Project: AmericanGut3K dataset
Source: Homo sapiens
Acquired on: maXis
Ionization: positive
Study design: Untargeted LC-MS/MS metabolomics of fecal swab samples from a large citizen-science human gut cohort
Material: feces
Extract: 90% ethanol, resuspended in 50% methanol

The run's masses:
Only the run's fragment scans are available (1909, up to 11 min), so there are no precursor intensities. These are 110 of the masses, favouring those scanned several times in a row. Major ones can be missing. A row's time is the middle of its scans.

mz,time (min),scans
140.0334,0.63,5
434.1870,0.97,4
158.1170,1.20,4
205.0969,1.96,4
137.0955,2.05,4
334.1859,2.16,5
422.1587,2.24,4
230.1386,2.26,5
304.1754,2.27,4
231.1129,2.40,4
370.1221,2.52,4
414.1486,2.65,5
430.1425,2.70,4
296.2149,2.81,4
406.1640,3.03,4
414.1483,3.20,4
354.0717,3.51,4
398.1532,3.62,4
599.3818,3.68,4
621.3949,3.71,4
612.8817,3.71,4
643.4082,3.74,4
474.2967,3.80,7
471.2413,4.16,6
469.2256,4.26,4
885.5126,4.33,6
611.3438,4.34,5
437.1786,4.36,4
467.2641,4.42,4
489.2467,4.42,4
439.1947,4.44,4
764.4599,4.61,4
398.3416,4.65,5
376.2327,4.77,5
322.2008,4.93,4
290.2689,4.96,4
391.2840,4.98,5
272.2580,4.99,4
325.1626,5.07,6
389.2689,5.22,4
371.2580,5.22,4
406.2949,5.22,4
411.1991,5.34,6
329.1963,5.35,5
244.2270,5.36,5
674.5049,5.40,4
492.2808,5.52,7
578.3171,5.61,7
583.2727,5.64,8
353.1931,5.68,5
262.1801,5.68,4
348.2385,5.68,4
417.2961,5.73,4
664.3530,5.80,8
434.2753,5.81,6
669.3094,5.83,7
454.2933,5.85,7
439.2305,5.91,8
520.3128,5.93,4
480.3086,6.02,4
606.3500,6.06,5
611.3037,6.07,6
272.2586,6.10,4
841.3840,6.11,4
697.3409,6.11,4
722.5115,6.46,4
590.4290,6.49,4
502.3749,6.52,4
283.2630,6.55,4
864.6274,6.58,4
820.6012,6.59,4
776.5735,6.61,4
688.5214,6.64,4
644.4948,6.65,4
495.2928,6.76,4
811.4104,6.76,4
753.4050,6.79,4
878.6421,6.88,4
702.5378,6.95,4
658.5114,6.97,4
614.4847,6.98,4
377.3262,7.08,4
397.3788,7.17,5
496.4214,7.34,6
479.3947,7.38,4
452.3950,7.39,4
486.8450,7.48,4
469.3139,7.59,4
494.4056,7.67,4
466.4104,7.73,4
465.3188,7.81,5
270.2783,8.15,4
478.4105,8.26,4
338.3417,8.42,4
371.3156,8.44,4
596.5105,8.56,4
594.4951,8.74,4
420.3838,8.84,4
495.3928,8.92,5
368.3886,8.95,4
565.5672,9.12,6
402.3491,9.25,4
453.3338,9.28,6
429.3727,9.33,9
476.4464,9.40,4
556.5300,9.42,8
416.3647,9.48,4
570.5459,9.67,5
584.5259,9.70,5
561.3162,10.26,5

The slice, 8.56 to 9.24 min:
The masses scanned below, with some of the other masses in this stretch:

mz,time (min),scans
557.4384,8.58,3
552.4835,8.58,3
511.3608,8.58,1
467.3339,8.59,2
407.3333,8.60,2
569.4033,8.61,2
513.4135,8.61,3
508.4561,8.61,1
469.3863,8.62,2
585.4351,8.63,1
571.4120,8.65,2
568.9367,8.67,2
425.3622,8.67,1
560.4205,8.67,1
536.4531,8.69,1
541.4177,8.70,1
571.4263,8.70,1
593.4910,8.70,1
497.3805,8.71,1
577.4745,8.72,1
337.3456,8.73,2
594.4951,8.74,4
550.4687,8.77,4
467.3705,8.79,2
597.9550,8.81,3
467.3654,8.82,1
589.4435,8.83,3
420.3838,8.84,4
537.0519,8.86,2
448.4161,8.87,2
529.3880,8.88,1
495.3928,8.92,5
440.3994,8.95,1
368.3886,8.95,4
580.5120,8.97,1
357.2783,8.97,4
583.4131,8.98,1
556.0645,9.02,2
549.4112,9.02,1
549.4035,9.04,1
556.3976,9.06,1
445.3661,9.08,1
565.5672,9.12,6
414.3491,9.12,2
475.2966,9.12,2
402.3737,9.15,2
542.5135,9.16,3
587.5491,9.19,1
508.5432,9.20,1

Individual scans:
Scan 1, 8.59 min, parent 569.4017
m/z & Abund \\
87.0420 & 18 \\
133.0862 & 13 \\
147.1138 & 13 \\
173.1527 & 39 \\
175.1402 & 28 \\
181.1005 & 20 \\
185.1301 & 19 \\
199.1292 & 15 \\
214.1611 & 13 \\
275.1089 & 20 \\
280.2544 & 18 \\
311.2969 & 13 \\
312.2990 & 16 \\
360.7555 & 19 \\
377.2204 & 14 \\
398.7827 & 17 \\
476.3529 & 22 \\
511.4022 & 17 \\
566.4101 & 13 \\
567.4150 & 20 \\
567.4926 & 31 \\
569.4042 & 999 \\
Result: Best ion formula, uncertain: C30H58NaO8+. A better scan would help confirm this.

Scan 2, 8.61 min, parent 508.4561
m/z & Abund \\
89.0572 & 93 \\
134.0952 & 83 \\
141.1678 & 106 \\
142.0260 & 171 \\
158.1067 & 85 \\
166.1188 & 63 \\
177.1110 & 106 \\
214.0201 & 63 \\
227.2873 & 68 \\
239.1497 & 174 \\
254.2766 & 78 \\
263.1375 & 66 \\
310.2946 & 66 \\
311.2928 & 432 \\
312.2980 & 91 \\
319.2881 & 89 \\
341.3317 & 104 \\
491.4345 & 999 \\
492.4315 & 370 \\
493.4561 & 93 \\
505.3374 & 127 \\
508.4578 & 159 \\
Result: The ion is C28H62NO6+. A better scan would help confirm this.

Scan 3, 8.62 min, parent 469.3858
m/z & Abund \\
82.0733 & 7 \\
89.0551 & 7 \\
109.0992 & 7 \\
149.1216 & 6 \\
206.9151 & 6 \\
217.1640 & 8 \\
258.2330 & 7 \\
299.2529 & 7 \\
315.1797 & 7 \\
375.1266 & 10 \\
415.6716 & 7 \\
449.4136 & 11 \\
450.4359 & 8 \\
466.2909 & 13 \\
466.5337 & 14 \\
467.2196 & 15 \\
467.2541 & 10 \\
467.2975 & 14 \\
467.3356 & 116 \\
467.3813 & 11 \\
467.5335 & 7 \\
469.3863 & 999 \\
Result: Best ion formula, uncertain: C26H54NaO5+. Another ion of the same compound would help confirm this.

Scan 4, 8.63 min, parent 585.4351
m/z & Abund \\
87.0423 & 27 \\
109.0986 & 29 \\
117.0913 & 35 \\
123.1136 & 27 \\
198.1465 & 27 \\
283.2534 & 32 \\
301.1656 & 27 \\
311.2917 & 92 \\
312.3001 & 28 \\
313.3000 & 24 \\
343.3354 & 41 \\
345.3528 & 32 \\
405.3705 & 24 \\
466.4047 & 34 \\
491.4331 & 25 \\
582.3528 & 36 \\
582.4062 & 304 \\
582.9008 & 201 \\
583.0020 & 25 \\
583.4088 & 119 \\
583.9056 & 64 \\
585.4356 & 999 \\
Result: Best ion formula, uncertain: C33H61O8+. A better scan would help confirm this.

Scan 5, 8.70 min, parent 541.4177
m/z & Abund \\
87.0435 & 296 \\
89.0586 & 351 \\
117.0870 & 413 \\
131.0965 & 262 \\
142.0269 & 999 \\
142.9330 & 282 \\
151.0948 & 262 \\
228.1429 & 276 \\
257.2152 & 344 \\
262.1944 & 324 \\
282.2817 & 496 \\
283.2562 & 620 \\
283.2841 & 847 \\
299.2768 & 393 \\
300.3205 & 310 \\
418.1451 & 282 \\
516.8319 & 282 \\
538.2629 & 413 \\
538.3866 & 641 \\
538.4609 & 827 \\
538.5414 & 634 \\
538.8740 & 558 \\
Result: Low-mass fragments fit 89.0586 C4H9O2+, 87.0435 C4H7O2+. Often a marker: 89.0586 (polyethylene glycol unit); isomers are possible.

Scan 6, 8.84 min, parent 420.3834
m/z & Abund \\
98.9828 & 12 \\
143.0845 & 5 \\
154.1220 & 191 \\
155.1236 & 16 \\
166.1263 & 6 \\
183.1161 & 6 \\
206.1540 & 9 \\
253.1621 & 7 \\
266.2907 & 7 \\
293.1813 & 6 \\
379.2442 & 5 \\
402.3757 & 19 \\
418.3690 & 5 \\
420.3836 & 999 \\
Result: The ion is C27H50NO2+.
Peak formulas, by exact mass: 420.3836 = C27H50NO2+ precursor | 206.1540 = C13H20NO+ | 154.1220 = C9H16NO+

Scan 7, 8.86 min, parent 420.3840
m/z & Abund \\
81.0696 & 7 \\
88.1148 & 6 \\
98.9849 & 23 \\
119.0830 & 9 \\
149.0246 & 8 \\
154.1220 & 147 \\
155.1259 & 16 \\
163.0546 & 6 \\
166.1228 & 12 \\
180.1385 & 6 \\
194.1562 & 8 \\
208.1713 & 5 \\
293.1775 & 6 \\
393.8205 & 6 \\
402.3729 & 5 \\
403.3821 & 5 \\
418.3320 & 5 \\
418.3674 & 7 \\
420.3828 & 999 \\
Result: The ion is C27H50NO2+.
Peak formulas, by exact mass: 420.3828 = C27H50NO2+ precursor | 180.1385 = C11H18NO+ | 166.1228 = C10H16NO+ | 154.1220 = C9H16NO+ | 81.0696 = C6H9+

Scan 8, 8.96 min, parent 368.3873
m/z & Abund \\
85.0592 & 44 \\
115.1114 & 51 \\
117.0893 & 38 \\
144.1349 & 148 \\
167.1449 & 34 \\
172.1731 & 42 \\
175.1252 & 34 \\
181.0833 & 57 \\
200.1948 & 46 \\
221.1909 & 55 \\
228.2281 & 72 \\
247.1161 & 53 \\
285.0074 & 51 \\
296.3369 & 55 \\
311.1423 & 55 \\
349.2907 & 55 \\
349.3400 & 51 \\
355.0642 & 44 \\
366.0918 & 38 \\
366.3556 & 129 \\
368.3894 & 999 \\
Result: Best ion formula, uncertain: C24H50NO+. A better scan would help confirm this.

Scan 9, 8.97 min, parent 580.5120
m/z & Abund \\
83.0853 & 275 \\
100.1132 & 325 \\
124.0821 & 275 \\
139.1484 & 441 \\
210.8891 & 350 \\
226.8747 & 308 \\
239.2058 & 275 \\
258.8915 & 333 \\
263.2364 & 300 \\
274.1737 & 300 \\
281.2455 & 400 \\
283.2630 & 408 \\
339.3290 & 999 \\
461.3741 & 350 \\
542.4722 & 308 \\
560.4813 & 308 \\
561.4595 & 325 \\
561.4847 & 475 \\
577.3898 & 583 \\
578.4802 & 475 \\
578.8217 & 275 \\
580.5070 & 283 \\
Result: Low-mass fragments fit 139.1484 C10H19+, 83.0853 C6H11+.

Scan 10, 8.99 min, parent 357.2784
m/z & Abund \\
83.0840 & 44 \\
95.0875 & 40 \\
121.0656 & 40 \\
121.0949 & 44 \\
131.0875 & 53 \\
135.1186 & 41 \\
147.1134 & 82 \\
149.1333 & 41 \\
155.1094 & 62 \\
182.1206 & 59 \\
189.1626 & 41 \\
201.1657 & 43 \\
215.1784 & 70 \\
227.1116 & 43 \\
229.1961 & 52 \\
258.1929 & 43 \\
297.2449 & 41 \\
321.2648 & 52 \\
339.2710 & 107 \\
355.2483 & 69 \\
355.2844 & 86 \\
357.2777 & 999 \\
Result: Best ion formula, uncertain: C24H37O2+.

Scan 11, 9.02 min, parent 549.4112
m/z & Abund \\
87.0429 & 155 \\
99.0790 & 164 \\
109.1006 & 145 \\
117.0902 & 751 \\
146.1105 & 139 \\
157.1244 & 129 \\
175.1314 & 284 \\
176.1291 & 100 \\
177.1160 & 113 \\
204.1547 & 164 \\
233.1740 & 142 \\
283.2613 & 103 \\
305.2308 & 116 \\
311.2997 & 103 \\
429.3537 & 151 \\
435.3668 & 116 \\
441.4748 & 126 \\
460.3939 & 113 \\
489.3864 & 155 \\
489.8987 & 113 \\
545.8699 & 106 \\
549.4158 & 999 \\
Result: Best ion formula, uncertain: C33H57O6+. A better scan would help confirm this.

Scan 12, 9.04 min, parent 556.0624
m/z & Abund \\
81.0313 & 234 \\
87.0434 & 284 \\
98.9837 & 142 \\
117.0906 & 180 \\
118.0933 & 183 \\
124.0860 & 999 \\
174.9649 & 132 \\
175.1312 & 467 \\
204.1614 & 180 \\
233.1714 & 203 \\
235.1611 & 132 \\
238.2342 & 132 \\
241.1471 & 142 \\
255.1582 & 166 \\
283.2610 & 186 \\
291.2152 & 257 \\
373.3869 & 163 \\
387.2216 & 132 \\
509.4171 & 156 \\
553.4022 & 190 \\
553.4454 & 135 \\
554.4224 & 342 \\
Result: Low-mass fragments fit 124.0860 C6H10N3+, 87.0434 C4H7O2+.

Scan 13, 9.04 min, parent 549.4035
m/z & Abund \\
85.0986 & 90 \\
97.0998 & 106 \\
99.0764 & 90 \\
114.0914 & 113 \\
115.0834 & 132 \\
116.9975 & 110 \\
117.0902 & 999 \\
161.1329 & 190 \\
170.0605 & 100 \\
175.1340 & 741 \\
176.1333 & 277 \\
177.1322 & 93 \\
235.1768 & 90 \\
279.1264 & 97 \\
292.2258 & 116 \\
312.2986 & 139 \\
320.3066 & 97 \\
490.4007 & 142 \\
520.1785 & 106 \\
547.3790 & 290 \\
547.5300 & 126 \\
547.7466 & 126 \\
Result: Low-mass fragments fit 161.1329 C12H17+, 114.0914 C6H12NO+.

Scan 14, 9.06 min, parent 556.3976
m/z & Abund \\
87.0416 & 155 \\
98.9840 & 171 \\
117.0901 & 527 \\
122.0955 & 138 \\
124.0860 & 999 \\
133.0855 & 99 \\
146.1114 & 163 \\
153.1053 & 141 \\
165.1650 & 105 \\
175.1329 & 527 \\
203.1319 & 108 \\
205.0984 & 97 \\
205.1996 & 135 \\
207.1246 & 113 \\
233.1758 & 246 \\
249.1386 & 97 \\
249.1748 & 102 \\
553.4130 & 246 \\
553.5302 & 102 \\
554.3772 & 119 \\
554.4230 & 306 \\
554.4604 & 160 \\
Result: Low-mass fragments fit 124.0860 C6H10N3+, 122.0955 C8H12N+.

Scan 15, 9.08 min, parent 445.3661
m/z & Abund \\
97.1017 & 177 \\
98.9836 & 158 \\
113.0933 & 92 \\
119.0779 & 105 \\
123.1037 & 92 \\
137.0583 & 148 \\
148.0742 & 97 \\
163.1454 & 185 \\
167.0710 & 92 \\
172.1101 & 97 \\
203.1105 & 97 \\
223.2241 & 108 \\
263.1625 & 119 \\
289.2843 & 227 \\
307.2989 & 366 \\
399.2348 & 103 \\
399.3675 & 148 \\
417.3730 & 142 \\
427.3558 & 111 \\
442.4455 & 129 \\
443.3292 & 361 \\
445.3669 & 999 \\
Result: Best ion formula, uncertain: C29H49O3+. A better scan would help confirm this.

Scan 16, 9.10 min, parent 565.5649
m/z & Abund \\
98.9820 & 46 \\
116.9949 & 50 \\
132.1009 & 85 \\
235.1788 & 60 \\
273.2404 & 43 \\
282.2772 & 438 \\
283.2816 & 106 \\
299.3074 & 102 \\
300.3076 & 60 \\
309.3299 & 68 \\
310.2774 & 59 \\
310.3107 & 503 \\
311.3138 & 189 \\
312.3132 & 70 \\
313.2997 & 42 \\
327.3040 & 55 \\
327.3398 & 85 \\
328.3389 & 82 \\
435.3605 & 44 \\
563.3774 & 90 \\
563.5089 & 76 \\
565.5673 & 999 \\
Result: Best ion formula, uncertain: C36H73N2O2+.

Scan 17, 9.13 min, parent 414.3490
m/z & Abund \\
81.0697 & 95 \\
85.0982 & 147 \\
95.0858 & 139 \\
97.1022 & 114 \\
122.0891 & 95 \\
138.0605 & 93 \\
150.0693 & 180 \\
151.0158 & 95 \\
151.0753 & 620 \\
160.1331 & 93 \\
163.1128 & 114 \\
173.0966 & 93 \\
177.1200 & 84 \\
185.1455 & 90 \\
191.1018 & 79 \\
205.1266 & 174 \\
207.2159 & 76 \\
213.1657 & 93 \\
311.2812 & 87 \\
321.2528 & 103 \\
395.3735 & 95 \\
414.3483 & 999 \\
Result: Low-mass fragments fit 95.0858 C7H11+, 81.0697 C6H9+.

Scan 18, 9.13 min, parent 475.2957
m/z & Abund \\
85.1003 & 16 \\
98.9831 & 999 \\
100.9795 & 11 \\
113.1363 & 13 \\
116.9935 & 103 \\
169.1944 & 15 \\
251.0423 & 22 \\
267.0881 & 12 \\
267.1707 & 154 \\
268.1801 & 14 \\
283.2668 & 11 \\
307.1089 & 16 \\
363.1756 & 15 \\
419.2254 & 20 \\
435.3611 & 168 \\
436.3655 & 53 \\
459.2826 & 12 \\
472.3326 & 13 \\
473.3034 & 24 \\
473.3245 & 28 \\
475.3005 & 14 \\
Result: Best ion formula, uncertain: C28H44O4P+. A better scan would help confirm this.
Chance of each structure for C28H43O4P [M+H]+: CC(C)(C)CC(C)(C)c1ccc(OP(=O)(O)Oc2ccc(C(C)(C)CC(C)(C)C)cc2)cc1: 0.12 | bis(2,4-ditert-butylphenyl) hydrogen phosphate, CC(C)(C)c1ccc(OP(=O)(O)Oc2ccc(C(C)(C)C)cc2C(C)(C)C)c(C(C)(C)C)c1: 0.04 | other: 0.84
Peak formulas, by exact mass: 475.3005 = C28H44O4P+ precursor | 267.1707 = C12H28O4P+ | 98.9831 = H4O4P+

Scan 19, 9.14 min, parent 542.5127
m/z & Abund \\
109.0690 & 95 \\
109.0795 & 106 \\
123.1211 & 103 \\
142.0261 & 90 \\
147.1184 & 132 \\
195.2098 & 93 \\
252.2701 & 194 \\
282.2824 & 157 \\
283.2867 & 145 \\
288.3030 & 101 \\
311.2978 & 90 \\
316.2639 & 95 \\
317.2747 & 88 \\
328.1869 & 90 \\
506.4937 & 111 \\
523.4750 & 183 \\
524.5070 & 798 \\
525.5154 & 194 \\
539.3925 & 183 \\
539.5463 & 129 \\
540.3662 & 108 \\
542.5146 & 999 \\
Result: Best ion formula, uncertain: C33H68NO4+.

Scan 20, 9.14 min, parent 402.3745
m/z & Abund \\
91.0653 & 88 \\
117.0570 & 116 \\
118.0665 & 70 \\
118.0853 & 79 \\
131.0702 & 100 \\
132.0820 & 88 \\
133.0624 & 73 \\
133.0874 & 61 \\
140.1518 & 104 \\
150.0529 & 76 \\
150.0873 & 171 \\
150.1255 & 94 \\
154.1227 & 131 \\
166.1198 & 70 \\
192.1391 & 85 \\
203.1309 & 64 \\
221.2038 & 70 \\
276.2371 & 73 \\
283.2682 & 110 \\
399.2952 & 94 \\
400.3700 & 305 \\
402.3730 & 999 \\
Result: Best ion formula, uncertain: C27H48NO+. A better scan would help confirm this.

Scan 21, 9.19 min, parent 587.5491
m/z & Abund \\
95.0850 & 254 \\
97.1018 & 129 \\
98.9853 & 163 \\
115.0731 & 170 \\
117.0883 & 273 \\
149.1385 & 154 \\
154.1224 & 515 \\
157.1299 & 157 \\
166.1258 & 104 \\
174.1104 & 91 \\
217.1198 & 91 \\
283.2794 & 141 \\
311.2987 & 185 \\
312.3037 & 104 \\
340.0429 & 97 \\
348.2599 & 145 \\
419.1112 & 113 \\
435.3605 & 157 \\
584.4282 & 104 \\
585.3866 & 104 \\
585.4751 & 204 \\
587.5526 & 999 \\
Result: Low-mass fragments fit 149.1385 C5H17N4O+, 97.1018 C7H13+, 95.0850 C7H11+.

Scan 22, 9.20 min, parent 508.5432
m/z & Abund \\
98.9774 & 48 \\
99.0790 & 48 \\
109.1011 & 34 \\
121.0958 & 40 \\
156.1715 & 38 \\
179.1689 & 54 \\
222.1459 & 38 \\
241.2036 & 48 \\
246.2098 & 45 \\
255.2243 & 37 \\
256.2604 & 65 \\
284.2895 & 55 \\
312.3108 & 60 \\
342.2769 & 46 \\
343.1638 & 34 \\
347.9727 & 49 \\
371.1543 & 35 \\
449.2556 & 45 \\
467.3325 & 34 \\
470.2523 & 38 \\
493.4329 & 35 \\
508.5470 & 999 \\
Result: Best ion formula, uncertain: C34H70NO+. A better scan would help confirm this.

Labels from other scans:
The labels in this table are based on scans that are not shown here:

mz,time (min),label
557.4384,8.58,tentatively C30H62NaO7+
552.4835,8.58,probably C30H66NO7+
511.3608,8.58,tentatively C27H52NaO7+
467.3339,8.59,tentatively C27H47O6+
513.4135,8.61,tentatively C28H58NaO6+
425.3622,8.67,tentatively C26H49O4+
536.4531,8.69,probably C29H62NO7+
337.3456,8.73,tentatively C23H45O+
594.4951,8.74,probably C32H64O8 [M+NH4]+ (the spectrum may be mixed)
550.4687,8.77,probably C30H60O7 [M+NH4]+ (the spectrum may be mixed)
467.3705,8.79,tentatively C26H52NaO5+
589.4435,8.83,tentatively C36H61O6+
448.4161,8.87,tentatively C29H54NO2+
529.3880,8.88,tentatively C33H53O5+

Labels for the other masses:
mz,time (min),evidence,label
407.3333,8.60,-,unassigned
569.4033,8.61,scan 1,tentatively C30H58NaO8+
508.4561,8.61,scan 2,probably C28H62NO6+
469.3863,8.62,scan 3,tentatively C26H54NaO5+
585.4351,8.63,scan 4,tentatively C33H61O8+
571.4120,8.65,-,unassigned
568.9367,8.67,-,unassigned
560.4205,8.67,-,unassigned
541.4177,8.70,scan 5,unassigned
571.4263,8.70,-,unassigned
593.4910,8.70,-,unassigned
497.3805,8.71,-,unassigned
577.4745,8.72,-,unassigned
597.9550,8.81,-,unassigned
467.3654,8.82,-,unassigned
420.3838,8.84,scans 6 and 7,C27H50NO2+
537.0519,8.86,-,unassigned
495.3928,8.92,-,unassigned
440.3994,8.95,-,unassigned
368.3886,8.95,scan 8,tentatively C24H50NO+
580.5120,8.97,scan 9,unassigned
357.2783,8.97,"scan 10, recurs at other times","tentatively C24H37O2+ (perhaps background, or a peak's tail)"
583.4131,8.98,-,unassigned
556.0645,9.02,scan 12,unassigned
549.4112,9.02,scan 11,tentatively C33H57O6+
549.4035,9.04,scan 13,unassigned
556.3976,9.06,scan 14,unassigned
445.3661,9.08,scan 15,tentatively C29H49O3+
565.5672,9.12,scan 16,tentatively C36H73N2O2+
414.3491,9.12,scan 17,unassigned
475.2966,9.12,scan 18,tentatively C28H44O4P+
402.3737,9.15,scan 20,tentatively C27H48NO+
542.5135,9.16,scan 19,tentatively C33H68NO4+
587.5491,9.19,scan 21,unassigned
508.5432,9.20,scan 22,tentatively C34H70NO+